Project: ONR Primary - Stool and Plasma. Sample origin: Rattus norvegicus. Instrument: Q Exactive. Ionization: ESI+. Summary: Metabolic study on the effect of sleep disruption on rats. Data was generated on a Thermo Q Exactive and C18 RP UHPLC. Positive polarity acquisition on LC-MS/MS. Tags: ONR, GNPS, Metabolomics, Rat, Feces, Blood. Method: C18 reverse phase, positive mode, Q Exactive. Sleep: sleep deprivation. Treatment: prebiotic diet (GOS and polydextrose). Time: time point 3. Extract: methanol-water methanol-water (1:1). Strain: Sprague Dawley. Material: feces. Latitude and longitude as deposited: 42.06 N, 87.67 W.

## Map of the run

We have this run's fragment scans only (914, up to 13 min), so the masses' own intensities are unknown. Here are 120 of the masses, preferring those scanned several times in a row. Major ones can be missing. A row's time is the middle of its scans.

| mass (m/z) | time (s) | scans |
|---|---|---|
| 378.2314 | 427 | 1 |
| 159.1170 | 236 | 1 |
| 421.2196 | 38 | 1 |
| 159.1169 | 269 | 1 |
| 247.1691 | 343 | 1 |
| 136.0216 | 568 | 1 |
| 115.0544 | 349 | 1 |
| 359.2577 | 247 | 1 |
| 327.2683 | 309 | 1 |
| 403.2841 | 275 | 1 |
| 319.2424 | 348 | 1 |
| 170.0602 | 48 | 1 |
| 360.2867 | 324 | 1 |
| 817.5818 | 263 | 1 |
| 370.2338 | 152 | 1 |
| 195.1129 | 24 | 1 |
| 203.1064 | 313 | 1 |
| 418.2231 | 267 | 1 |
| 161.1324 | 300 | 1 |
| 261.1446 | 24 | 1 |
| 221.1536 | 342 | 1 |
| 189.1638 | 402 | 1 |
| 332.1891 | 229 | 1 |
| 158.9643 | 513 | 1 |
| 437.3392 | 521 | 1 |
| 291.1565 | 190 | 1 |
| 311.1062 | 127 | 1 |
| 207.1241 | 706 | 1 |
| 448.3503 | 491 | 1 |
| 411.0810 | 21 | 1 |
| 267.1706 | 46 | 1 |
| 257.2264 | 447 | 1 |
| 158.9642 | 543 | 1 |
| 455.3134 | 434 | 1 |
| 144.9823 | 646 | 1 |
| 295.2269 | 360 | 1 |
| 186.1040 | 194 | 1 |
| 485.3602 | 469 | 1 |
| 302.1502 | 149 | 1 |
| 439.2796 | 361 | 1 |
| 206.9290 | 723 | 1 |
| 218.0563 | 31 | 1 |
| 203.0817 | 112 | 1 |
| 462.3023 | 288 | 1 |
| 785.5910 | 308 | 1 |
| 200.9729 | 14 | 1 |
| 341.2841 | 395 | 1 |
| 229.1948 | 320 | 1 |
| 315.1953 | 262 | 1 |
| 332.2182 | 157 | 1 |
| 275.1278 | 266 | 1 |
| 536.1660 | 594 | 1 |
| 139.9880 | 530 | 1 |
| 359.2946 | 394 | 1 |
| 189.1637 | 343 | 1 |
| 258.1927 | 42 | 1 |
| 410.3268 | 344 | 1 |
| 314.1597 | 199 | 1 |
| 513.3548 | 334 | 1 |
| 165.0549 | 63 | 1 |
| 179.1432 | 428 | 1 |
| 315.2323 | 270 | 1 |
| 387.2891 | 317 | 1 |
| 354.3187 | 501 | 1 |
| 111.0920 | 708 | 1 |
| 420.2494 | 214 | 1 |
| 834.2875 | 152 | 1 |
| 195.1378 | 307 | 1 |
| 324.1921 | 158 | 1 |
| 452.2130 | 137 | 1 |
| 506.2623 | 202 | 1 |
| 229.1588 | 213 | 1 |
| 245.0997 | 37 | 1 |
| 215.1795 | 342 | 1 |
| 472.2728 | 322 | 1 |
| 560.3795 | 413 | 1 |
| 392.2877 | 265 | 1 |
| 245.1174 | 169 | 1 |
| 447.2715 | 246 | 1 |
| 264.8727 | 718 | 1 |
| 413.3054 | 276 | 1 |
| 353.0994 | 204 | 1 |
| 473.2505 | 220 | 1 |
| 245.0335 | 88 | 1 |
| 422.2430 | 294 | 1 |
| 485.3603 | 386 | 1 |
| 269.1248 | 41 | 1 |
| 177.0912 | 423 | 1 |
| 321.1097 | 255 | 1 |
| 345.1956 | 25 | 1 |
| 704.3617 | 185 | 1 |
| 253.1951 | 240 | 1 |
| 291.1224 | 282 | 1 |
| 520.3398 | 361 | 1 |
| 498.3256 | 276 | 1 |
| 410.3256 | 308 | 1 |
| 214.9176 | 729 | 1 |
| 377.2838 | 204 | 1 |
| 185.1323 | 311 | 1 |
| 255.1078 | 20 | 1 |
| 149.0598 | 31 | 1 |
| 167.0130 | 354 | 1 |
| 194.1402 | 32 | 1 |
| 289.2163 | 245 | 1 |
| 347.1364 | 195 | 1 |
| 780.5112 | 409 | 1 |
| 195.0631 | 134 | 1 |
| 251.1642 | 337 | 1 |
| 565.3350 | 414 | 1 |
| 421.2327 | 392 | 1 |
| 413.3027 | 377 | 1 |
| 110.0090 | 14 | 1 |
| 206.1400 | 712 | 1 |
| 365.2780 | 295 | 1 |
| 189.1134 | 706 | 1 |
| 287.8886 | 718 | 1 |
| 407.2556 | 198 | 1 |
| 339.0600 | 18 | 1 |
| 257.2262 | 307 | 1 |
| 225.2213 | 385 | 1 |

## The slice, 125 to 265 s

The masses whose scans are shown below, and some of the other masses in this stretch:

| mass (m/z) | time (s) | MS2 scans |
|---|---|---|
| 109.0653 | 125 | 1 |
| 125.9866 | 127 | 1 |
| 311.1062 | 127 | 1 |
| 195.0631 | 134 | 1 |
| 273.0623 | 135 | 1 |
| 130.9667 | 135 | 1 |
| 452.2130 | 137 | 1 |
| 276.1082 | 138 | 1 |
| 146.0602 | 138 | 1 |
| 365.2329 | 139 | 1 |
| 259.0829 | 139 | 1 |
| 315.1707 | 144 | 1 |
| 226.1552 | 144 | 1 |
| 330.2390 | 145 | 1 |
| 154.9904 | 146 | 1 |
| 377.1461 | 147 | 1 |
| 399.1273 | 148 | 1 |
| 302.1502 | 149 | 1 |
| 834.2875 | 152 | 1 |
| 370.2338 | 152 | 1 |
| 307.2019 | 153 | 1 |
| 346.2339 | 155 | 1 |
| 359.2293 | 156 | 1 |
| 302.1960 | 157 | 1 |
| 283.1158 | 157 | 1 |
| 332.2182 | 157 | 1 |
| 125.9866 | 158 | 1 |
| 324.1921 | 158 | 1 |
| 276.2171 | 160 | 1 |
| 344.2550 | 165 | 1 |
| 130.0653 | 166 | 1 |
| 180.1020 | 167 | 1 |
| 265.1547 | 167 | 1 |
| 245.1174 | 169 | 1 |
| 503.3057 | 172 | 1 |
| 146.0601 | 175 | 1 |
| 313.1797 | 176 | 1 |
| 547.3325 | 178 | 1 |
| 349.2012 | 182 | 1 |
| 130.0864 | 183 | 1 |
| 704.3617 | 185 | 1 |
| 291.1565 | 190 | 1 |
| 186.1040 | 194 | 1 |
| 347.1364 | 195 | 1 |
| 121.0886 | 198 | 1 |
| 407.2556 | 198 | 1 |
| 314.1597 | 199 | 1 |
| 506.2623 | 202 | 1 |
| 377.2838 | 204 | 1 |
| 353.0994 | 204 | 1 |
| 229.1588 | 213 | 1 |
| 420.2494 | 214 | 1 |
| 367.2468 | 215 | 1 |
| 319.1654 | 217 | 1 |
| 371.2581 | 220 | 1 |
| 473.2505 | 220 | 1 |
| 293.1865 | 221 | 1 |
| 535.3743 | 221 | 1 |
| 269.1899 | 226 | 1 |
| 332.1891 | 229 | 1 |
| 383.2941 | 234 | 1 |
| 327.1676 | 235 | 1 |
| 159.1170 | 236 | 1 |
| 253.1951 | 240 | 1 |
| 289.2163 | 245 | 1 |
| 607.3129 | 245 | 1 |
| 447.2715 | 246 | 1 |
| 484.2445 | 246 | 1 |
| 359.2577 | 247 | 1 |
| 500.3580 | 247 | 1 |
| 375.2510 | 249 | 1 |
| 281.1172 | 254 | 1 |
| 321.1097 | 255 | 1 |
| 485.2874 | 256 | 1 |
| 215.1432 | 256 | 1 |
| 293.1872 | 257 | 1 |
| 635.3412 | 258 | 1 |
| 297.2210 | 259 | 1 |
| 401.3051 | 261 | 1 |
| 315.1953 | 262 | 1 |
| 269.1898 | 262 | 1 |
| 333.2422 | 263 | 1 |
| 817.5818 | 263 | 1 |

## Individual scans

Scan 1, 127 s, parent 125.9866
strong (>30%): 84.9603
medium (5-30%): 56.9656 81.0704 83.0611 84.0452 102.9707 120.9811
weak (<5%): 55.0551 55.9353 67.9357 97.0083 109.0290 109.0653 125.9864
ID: Likely calcium adduct ion: CaC3H4NO2+.

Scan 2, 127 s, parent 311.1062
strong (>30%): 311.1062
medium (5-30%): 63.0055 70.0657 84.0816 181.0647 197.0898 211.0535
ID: By mass alone: 84.0816 C5H10N+, 70.0657 C4H8N+. Commonly read as 84.0816 (lysine or pipecolate immonium), 70.0657 (proline immonium), though other structures fit. Tentative formulas, best first: C14H19N2O4S+ 0.40.

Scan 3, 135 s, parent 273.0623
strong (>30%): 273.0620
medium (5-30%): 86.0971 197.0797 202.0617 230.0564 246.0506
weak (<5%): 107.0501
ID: Tentative composition C12H9N4O4+. This scan alone may not settle the call.

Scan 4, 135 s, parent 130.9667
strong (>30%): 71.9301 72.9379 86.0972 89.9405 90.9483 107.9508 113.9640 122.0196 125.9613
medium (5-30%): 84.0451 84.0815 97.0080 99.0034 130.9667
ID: Reads as inorganic or metal-containing ion.

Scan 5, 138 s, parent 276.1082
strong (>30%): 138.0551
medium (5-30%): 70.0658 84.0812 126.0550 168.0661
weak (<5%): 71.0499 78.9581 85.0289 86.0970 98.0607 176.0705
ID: Tentative composition C11H18NO7+.
Candidates, with the chance of each:
- 0.17 CC(O)=NC1C2OCC(O2)C(O)C1OC(C)C(=O)O as [M+H]+
- 0.17 N-Acetylmuramic Acid, CC(=O)NC1C(O)OC(CO)C(O)C1OC(C)C(=O)O as [M+H-H2O]+
- 0.16 C=CC(=O)N(C(C)=O)C1C(O)OC(CO)C(O)C1O as [M+H]+
- 0.50 something else
Peaks:
- 70.0658: C4H8N+
- 71.0499: C4H7O+
- 84.0812: C5H10N+
- 126.0550: C6H8NO2+
- 138.0551: C7H8NO2+
- 168.0661: C8H10NO3+
- 176.0705: C10H10NO2+

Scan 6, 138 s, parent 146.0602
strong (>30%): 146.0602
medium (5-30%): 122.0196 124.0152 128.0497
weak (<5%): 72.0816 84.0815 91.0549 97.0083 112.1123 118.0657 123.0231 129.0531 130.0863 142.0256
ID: Ion formula C9H8NO+; adduct and structure open.

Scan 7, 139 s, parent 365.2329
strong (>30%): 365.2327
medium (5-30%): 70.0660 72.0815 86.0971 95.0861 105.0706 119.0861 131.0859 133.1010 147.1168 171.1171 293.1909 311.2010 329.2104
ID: Mass differences fit 3 H2O to 311.2010. By mass alone: 171.1171 C13H15+, 147.1168 C11H15+, 133.1010 C10H13+, 131.0859 C10H11+, 119.0861 C9H11+, 105.0706 C8H9+, 95.0861 C7H11+, 86.0971 C5H12N+, 72.0815 C4H10N+. Commonly read as 86.0971 (leucine or isoleucine immonium), though other structures fit.

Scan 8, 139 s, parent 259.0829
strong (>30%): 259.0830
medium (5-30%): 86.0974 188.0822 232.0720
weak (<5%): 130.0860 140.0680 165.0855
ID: C12H11N4O3+; most likely C12H10N4O3 as [M+H]+. No structure assigned. Likely class: Pteridines and derivatives. This scan alone may not settle the call.
Candidates for C12H10N4O3 [M+H]+, with the chance of each:
- 0.09 8-methoxy-7-methyl-1H-benzo[g]pteridine-2,4-dione, COc1cc2nc3[nH]c(=O)[nH]c(=O)c3nc2cc1C
- 0.06 11-hydroxylumichrome, Cc1cc2nc3[nH]c(=O)[nH]c(=O)c3nc2cc1CO
- 0.85 something else
Peaks:
- 188.0822: C10H10N3O+ (C2HNO2 lost)
- 232.0720: C11H10N3O3+ (HCN lost)
- 259.0830: C12H11N4O3+ precursor

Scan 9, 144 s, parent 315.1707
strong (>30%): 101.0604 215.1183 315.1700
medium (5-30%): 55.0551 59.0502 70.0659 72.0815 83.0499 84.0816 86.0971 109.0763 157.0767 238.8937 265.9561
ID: Tentative composition C18H23N2O3+.
Peaks:
- 55.0551: C4H7+
- 59.0502: C3H7O+
- 70.0659: C4H8N+
- 72.0815: C4H10N+
- 83.0499: C5H7O+
- 84.0816: C5H10N+
- 86.0971: C5H12N+
- 101.0604: C5H9O2+
- 109.0763: C6H9N2+
- 157.0767: C10H9N2+
- 215.1183: C13H15N2O+
- 315.1700: C18H23N2O3+ precursor

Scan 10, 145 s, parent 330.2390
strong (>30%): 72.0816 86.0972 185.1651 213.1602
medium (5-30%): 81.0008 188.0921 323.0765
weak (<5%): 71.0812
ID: C16H32N3O4+; most likely C16H31N3O4 as [M+H]+. No structure assigned.
Candidates for C16H31N3O4 [M+H]+, with the chance of each:
- 0.11 Leu-Val-Val, CC(C)CC(N)C(=O)NC(C(=O)NC(C(=O)O)C(C)C)C(C)C
- 0.05 Ile-Val-Val, CCC(C)C(N)C(=O)NC(C(=O)NC(C(=O)O)C(C)C)C(C)C
- 0.05 Val-Ile-Val, CCC(C)C(NC(=O)C(N)C(C)C)C(=O)NC(C(=O)O)C(C)C
- 0.03 Val-Leu-Val, CC(C)CC(NC(=O)C(N)C(C)C)C(=O)NC(C(=O)O)C(C)C
- 0.76 something else
Peaks:
- 72.0816: C4H10N+
- 86.0972: C5H12N+
- 185.1651: C10H21N2O+
- 188.0921: C8H14NO4+
- 213.1602: C11H21N2O2+

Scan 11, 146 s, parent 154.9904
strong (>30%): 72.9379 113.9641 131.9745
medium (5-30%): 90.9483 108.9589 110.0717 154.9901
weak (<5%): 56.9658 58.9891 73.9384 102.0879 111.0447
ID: Reads as inorganic or metal-containing ion.

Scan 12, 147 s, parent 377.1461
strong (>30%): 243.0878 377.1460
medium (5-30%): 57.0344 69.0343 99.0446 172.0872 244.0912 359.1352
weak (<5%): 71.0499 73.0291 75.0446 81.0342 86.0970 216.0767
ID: Neutral formula C17H20N4O6 ([M+H]+); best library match Riboflavin, SMILES C(O)(Cn1c2nc(=O)[nH]c(=O)c-2nc2cc(C)c(C)cc21)C(O)C(O)CO. Compound class: Organoheterocyclic compounds > Pteridines and derivatives.
Peaks:
- 57.0344: C3H5O+
- 69.0343: C4H5O+
- 71.0499: C4H7O+
- 73.0291: C3H5O2+
- 75.0446: C3H7O2+
- 81.0342: C5H5O+
- 99.0446: C5H7O2+
- 172.0872: C10H10N3+
- 216.0767: C11H10N3O2+
- 359.1352: C17H19N4O5+ (H2O lost)
- 377.1460: C17H21N4O6+ precursor

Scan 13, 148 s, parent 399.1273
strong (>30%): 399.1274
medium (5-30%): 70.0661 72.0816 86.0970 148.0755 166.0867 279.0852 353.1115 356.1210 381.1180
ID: Elutes with scan 12, and together they fit one molecule, C17H20N4O6, as [M+H]+ there and [M+Na]+ here. Likely Riboflavin, Cc1cc2nc3c(=O)[nH]c(=O)nc-3n(CC(O)C(O)C(O)CO)c2cc1C (C17H20N4O6, [M+Na]+).
Candidates for C17H20N4O6 [M+Na]+, with the chance of each:
- 0.82 Riboflavin, Cc1cc2nc3c(=O)[nH]c(=O)nc-3n(CC(O)C(O)C(O)CO)c2cc1C
- 0.18 something else
Peaks:
- 70.0661: C4H8N+
- 72.0816: C4H10N+
- 86.0970: C5H12N+
- 148.0755: C9H10NO+
- 166.0867: C9H12NO2+
- 381.1180: C17H18N4NaO5+ (H2O lost)
- 399.1274: C17H20N4NaO6+ precursor

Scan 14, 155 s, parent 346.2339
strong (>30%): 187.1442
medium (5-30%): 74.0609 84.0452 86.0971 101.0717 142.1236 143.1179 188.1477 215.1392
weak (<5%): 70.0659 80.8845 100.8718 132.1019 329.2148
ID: C16H32N3O5+; most likely C16H31N3O5 as [M+H]+. No structure assigned. Likely class: Polypeptides.
Candidates for C16H31N3O5 [M+H]+, with the chance of each:
- 0.13 Thr-Ile-Ile, CCC(C)C(NC(=O)C(NC(=O)C(N)C(C)O)C(C)CC)C(=O)O
- 0.07 Thr-Ile-Leu, CCC(C)C(NC(=O)C(N)C(C)O)C(=O)NC(CC(C)C)C(=O)O
- 0.05 Thr-Leu-Ile, CCC(C)C(NC(=O)C(CC(C)C)NC(=O)C(N)C(C)O)C(=O)O
- 0.75 something else
Peaks:
- 74.0609: C3H8NO+
- 84.0452: C4H6NO+
- 86.0971: C5H12N+
- 101.0717: C4H9N2O+
- 142.1236: C8H16NO+
- 143.1179: C7H15N2O+
- 187.1442: C9H19N2O2+
- 215.1392: C10H19N2O3+

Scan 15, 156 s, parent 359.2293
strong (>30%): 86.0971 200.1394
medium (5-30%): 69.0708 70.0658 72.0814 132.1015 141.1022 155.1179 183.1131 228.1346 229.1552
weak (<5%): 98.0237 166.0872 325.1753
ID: Tentatively Asn-Leu-Ile, CCC(C)C(NC(=O)C(CC(C)C)NC(=O)C(N)CC(N)=O)C(=O)O or a related isomer (C16H30N4O5, [M+H]+). Likely class: Polypeptides.
Peaks:
- 69.0708: C5H9+
- 70.0658: C4H8N+
- 72.0814: C4H10N+
- 86.0971: C5H12N+
- 98.0237: C4H4NO2+
- 132.1015: C6H14NO2+
- 141.1022: C7H13N2O+
- 155.1179: C8H15N2O+
- 183.1131: C9H15N2O2+
- 200.1394: C9H18N3O2+
- 228.1346: C10H18N3O3+
- 229.1552: C11H21N2O3+

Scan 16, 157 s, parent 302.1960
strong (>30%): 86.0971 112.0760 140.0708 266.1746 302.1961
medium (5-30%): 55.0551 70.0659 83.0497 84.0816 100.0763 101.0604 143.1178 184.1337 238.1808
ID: C15H28NO5+; most likely C15H27NO5 as [M+H]+. No structure assigned. This scan alone may not settle the call.
Peaks:
- 55.0551: C4H7+
- 70.0659: C4H8N+
- 83.0497: C5H7O+
- 84.0816: C5H10N+
- 86.0971: C5H12N+
- 100.0763: C5H10NO+
- 101.0604: C5H9O2+
- 112.0760: C6H10NO+
- 140.0708: C7H10NO2+
- 184.1337: C10H18NO2+
- 238.1808: C14H24NO2+ (CH2O2 + H2O lost)
- 302.1961: C15H28NO5+ precursor

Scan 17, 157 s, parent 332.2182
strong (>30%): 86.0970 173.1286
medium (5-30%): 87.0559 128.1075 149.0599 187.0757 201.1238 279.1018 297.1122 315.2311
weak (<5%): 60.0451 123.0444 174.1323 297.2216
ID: Tentatively Ser-Ile-Ile, CCC(C)C(NC(=O)C(NC(=O)C(N)CO)C(C)CC)C(=O)O or a related isomer (C15H29N3O5, [M+H]+). Likely class: Carboxylic acids and derivatives.
Candidates for C15H29N3O5 [M+H]+, with the chance of each:
- 0.09 Ser-Ile-Ile, CCC(C)C(NC(=O)C(NC(=O)C(N)CO)C(C)CC)C(=O)O
- 0.04 Ser-Leu-Leu, CC(C)CC(NC(=O)C(CC(C)C)NC(=O)C(N)CO)C(=O)O
- 0.03 Ser-Ile-Leu, CCC(C)C(NC(=O)C(N)CO)C(=O)NC(CC(C)C)C(=O)O
- 0.84 something else
Peaks:
- 60.0451: C2H6NO+
- 86.0970: C5H12N+
- 87.0559: C3H7N2O+
- 123.0444: C7H7O2+
- 128.1075: C7H14NO+
- 149.0599: C9H9O2+
- 173.1286: C8H17N2O2+
- 201.1238: C9H17N2O3+

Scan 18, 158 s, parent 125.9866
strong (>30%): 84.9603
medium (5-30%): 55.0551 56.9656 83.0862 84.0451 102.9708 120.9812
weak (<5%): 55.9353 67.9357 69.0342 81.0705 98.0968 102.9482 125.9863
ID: Likely calcium adduct ion: CaC3H4NO2+.

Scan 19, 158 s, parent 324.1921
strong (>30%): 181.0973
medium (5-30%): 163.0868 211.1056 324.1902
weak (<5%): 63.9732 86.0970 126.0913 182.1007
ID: Tentative formulas, best first: C16H26N3O4+ 0.86. The first would be C16H25N3O4 as [M+H]+. Assuming C16H26N3O4+: peaks explained: 181.0973 C9H13N2O2+, 163.0868 C9H11N2O+, 126.0913 C7H12NO+.

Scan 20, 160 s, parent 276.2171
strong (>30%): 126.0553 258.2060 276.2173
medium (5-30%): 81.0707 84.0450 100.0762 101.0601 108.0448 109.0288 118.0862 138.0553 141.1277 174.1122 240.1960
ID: Tentative composition C14H30NO4+.
Candidates for C14H29NO4 [M+H]+, with the chance of each:
- 0.10 CCCCCCCCC(O)C1NC(CO)C(O)C1O
- 0.09 2-(hydroxymethyl)-6-octylpiperidine-3,4,5-triol, CCCCCCCCC1NC(CO)C(O)C(O)C1O
- 0.09 2-(hydroxymethyl)-2-octylpiperidine-3,4,5-triol, CCCCCCCCC1(CO)NCC(O)C(O)C1O
- 0.72 something else
Peaks:
- 81.0707: C6H9+
- 84.0450: C4H6NO+
- 100.0762: C5H10NO+
- 101.0601: C5H9O2+
- 108.0448: C6H6NO+
- 109.0288: C6H5O2+
- 118.0862: C5H12NO2+
- 126.0553: C6H8NO2+
- 141.1277: C9H17O+
- 174.1122: C8H16NO3+
- 240.1960: C14H26NO2+ (2 H2O lost)
- 276.2173: C14H30NO4+ precursor

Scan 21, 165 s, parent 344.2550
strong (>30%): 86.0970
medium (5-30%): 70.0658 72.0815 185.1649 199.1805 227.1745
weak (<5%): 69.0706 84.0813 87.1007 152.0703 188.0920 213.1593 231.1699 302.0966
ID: Tentatively Val-Leu-Ile, CCC(C)C(NC(=O)C(CC(C)C)NC(=O)C(N)C(C)C)C(=O)O or a related isomer (C17H33N3O4, [M+H]+). Likely class: Polypeptides.
Peaks:
- 70.0658: C4H8N+
- 72.0815: C4H10N+
- 86.0970: C5H12N+
- 185.1649: C10H21N2O+
- 199.1805: C11H23N2O+

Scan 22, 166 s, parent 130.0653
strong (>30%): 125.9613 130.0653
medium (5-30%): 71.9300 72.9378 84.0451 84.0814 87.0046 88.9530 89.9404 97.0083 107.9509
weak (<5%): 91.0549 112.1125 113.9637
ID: Tentative composition C9H8N+. Much of the strong signal is not assigned to this ion.

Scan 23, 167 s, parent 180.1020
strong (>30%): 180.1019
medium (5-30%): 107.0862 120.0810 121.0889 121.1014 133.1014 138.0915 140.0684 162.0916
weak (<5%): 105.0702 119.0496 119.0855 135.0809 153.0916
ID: Ion formula C10H14NO2+; adduct and structure open. This scan alone may not settle the call.
Peaks:
- 105.0702: C8H9+ (C2H5NO2 lost)
- 107.0862: C8H11+ (C2H3NO2 lost)
- 119.0496: C8H7O+ (C2H7NO lost)
- 119.0855: C9H11+ (CH3NO2 lost)
- 120.0810: C8H10N+ (C2H4O2 lost)
- 121.0889: C8H11N+•
- 121.1014: C9H13+ (CHNO2 lost)
- 135.0809: C9H11O+ (CH3NO lost)
- 138.0915: C8H12NO+ (C2H2O lost)
- 153.0916: C9H13O2+ (HCN lost)
- 162.0916: C10H12NO+ (H2O lost)
- 180.1019: C10H14NO2+ precursor

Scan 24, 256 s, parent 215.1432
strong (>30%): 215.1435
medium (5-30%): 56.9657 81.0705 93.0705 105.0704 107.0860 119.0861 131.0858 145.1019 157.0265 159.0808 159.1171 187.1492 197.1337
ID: Ion formula C15H19O+; adduct and structure open.
Peaks:
- 81.0705: C6H9+
- 93.0705: C7H9+
- 105.0704: C8H9+
- 107.0860: C8H11+
- 119.0861: C9H11+ (C6H8O lost)
- 131.0858: C10H11+ (C5H8O lost)
- 145.1019: C11H13+ (C4H6O lost)
- 159.0808: C11H11O+ (C4H8 lost)
- 159.1171: C12H15+ (C3H4O lost)
- 187.1492: C14H19+ (CO lost)
- 197.1337: C15H17+ (H2O lost)
- 215.1435: C15H19O+ precursor

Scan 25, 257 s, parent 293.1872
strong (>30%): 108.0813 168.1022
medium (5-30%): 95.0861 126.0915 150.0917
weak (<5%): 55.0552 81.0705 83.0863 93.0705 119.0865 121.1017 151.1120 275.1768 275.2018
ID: Ion formula C16H25N2O3+; adduct and structure open.
Peaks:
- 83.0863: C6H11+
- 95.0861: C7H11+
- 108.0813: C7H10N+
- 126.0915: C7H12NO+
- 150.0917: C9H12NO+
- 151.1120: C10H15O+
- 168.1022: C9H14NO2+

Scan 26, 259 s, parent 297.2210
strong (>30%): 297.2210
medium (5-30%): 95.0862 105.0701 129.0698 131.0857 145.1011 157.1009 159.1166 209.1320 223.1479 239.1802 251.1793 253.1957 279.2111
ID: Ion formula C21H29O+; adduct and structure open. Likely class: Steroids and steroid derivatives.
Candidates for C21H30O2 [M+H-H2O]+, with the chance of each:
- 0.15 16-Dehydropregnenolone, CC(=O)C1=CCC2C3CC=C4CC(O)CCC4(C)C3CCC12C
- 0.06 3alpha-Ethynyl-3-hydroxy-5alpha-androstan-17-one, C#CC1(O)CCC2(C)C(CCC3C4CCC(=O)C4(C)CCC32)C1
- 0.05 17-alpha-Pregn-5-en-20-yne-3-beta,17-beta-diol, C#CC1(O)CCC2C3CC=C4CC(O)CCC4(C)C3CCC21C
- 0.05 C#CCC12CCC3C(CCC4CC(O)CCC43C)C1CCC2=O
- 0.04 CC12CCC3C(CC=C4CC(O)CCC43C)C1CCC2=CC=O
- 0.65 something else
Peaks:
- 95.0862: C7H11+
- 105.0701: C8H9+
- 129.0698: C10H9+
- 131.0857: C10H11+
- 145.1011: C11H13+
- 157.1009: C12H13+
- 159.1166: C12H15+
- 223.1479: C17H19+ (C4H10O lost)
- 239.1802: C18H23+ (C3H6O lost)
- 251.1793: C19H23+ (C2H6O lost)
- 253.1957: C19H25+ (C2H4O lost)
- 279.2111: C21H27+ (H2O lost)
- 297.2210: C21H29O+ precursor

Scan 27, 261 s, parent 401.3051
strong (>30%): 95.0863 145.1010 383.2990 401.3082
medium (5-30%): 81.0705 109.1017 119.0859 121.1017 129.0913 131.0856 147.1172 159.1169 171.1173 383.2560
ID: Ion formula C26H41O3+; adduct and structure open. Likely class: Steroids and steroid derivatives.
Peaks:
- 81.0705: C6H9+
- 95.0863: C7H11+
- 109.1017: C8H13+
- 119.0859: C9H11+
- 121.1017: C9H13+
- 129.0913: C7H13O2+
- 131.0856: C10H11+
- 145.1010: C11H13+
- 147.1172: C11H15+
- 159.1169: C12H15+
- 171.1173: C13H15+
- 401.3082: C26H41O3+ precursor

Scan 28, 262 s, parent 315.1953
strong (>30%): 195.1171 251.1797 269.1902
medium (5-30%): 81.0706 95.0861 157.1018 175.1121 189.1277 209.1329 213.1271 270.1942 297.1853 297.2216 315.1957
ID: Ion formula C20H27O3+; adduct and structure open. Likely class: Prenol lipids.
Peaks:
- 81.0706: C6H9+
- 95.0861: C7H11+
- 157.1018: C12H13+
- 175.1121: C12H15O+
- 189.1277: C13H17O+
- 195.1171: C15H15+
- 209.1329: C16H17+
- 213.1271: C15H17O+
- 251.1797: C19H23+ (CH2O2 + H2O lost)
- 269.1902: C19H25O+ (CH2O2 lost)
- 297.1853: C20H25O2+ (H2O lost)
- 315.1957: C20H27O3+ precursor

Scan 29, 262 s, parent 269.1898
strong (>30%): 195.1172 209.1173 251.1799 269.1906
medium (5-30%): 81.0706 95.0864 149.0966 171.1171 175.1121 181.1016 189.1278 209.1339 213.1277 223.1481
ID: Ion formula C19H25O+; adduct and structure open.
Peaks:
- 81.0706: C6H9+
- 95.0864: C7H11+
- 149.0966: C10H13O+
- 171.1171: C13H15+ (C6H10O lost)
- 175.1121: C12H15O+ (C7H10 lost)
- 181.1016: C14H13+ (C5H12O lost)
- 189.1278: C13H17O+ (C6H8 lost)
- 195.1172: C15H15+ (C4H10O lost)
- 209.1339: C16H17+ (C3H8O lost)
- 213.1277: C15H17O+ (C4H8 lost)
- 223.1481: C17H19+ (C2H6O lost)
- 251.1799: C19H23+ (H2O lost)
- 269.1906: C19H25O+ precursor

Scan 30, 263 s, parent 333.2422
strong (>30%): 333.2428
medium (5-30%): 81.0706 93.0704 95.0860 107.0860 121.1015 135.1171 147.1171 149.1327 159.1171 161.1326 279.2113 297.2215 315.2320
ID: Formula C21H32O3, ion [M+H]+. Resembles Alfaxalone (CC(=O)C1CCC2C3CCC4CC(O)CCC4(C)C3C(=O)CC12C) but not peak for peak; possibly an isomer. Compound class: Lipids and lipid-like molecules / Steroids and steroid derivatives.
Peaks:
- 81.0706: C6H9+
- 93.0704: C7H9+
- 95.0860: C7H11+
- 107.0860: C8H11+
- 121.1015: C9H13+
- 135.1171: C10H15+
- 147.1171: C11H15+
- 149.1327: C11H17+
- 159.1171: C12H15+
- 279.2113: C21H27+ (3 H2O lost)
- 297.2215: C21H29O+ (2 H2O lost)
- 315.2320: C21H31O2+ (H2O lost)
- 333.2428: C21H33O3+ precursor

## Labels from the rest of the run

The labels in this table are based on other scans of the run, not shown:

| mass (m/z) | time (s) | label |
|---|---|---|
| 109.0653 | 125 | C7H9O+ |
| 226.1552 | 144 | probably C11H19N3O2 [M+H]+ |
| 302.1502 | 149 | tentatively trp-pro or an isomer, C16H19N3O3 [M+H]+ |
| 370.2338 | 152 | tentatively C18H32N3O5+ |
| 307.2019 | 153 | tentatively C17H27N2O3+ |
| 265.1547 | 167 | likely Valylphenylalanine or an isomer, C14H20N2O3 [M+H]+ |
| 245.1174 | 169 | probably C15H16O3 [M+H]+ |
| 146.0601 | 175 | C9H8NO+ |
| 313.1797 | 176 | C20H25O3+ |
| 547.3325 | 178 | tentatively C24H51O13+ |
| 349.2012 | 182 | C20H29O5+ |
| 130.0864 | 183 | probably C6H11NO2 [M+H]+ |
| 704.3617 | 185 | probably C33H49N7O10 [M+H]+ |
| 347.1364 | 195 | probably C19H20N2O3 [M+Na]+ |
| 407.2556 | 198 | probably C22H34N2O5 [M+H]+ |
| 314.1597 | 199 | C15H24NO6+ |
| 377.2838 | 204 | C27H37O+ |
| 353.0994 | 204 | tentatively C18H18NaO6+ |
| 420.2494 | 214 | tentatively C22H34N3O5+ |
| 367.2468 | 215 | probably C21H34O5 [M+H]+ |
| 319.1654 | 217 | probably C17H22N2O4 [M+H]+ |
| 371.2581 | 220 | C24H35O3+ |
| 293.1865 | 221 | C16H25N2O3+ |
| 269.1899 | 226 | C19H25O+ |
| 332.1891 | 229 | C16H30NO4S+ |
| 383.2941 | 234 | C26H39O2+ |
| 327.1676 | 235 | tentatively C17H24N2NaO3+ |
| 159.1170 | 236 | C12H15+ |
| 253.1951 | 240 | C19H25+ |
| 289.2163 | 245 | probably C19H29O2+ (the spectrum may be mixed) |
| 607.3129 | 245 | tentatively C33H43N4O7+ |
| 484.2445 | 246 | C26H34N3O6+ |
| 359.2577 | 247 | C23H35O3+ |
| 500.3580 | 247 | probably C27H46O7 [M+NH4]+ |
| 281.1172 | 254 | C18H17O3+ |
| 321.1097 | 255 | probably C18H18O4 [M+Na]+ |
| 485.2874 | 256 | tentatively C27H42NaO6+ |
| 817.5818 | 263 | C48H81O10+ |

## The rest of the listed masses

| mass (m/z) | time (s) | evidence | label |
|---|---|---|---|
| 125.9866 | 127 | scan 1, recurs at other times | probably a calcium adduct ion (perhaps background, or a peak's tail) |
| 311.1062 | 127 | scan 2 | unassigned |
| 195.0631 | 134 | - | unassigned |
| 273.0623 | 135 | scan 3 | tentatively C12H9N4O4+ |
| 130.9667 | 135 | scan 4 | probably an inorganic or metal-containing ion |
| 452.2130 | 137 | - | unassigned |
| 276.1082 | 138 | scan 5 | tentatively C11H18NO7+ |
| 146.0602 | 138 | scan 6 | probably C9H8NO+ |
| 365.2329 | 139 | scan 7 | unassigned |
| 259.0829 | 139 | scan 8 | probably C12H10N4O3 [M+H]+ |
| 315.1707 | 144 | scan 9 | tentatively C18H23N2O3+ |
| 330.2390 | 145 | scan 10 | probably C16H31N3O4 [M+H]+ |
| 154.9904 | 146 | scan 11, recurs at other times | probably an inorganic or metal-containing ion (perhaps background, or a peak's tail) |
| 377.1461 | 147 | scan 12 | putatively Riboflavin, C17H20N4O6 [M+H]+ |
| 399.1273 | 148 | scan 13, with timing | probably [M+Na]+ of the molecule that gives 377.1461 (putatively Riboflavin) |
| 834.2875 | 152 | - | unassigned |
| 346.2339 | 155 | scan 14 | probably C16H31N3O5 [M+H]+ |
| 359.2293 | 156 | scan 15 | tentatively Asn-Leu-Ile or an isomer, C16H30N4O5 [M+H]+ |
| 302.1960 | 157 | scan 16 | probably C15H27NO5 [M+H]+ |
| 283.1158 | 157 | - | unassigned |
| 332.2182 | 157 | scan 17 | tentatively Ser-Ile-Ile or an isomer, C15H29N3O5 [M+H]+ |
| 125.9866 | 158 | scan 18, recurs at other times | probably a calcium adduct ion (perhaps background, or a peak's tail) |
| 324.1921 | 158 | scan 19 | unassigned |
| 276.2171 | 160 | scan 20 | tentatively C14H30NO4+ |
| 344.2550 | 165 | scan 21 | tentatively Val-Leu-Ile or an isomer, C17H33N3O4 [M+H]+ |
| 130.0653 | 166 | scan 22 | tentatively C9H8N+ (the spectrum may be mixed) |
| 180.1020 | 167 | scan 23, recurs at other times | probably C10H14NO2+ (perhaps background, or a peak's tail) |
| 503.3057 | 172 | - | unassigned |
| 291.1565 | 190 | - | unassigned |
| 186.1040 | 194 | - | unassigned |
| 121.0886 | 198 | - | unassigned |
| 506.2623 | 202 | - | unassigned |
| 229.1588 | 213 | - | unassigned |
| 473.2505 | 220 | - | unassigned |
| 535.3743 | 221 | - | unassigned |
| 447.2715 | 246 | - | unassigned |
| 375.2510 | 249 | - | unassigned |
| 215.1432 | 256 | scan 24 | C15H19O+ |
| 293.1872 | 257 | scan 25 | C16H25N2O3+ |
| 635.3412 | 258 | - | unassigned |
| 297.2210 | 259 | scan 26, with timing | probably [M+H-2H2O]+ of the molecule that gives 333.2422 (tentatively Alfaxalone or an isomer) |
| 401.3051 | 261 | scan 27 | C26H41O3+ |
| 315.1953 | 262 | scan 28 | C20H27O3+ |
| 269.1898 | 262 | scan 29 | C19H25O+ |
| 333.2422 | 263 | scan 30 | tentatively Alfaxalone or an isomer, C21H32O3 [M+H]+ |

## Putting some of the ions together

- At 147 s, 2 masses probably come from one molecule, putatively Riboflavin (C17H20N4O6): 377.1461 [M+H]+ and 399.1273 [M+Na]+.
- At 263 s, 2 masses probably come from one molecule, tentatively Alfaxalone or an isomer (C21H32O3): 333.2422 [M+H]+ and 297.2210 [M+H-2H2O]+.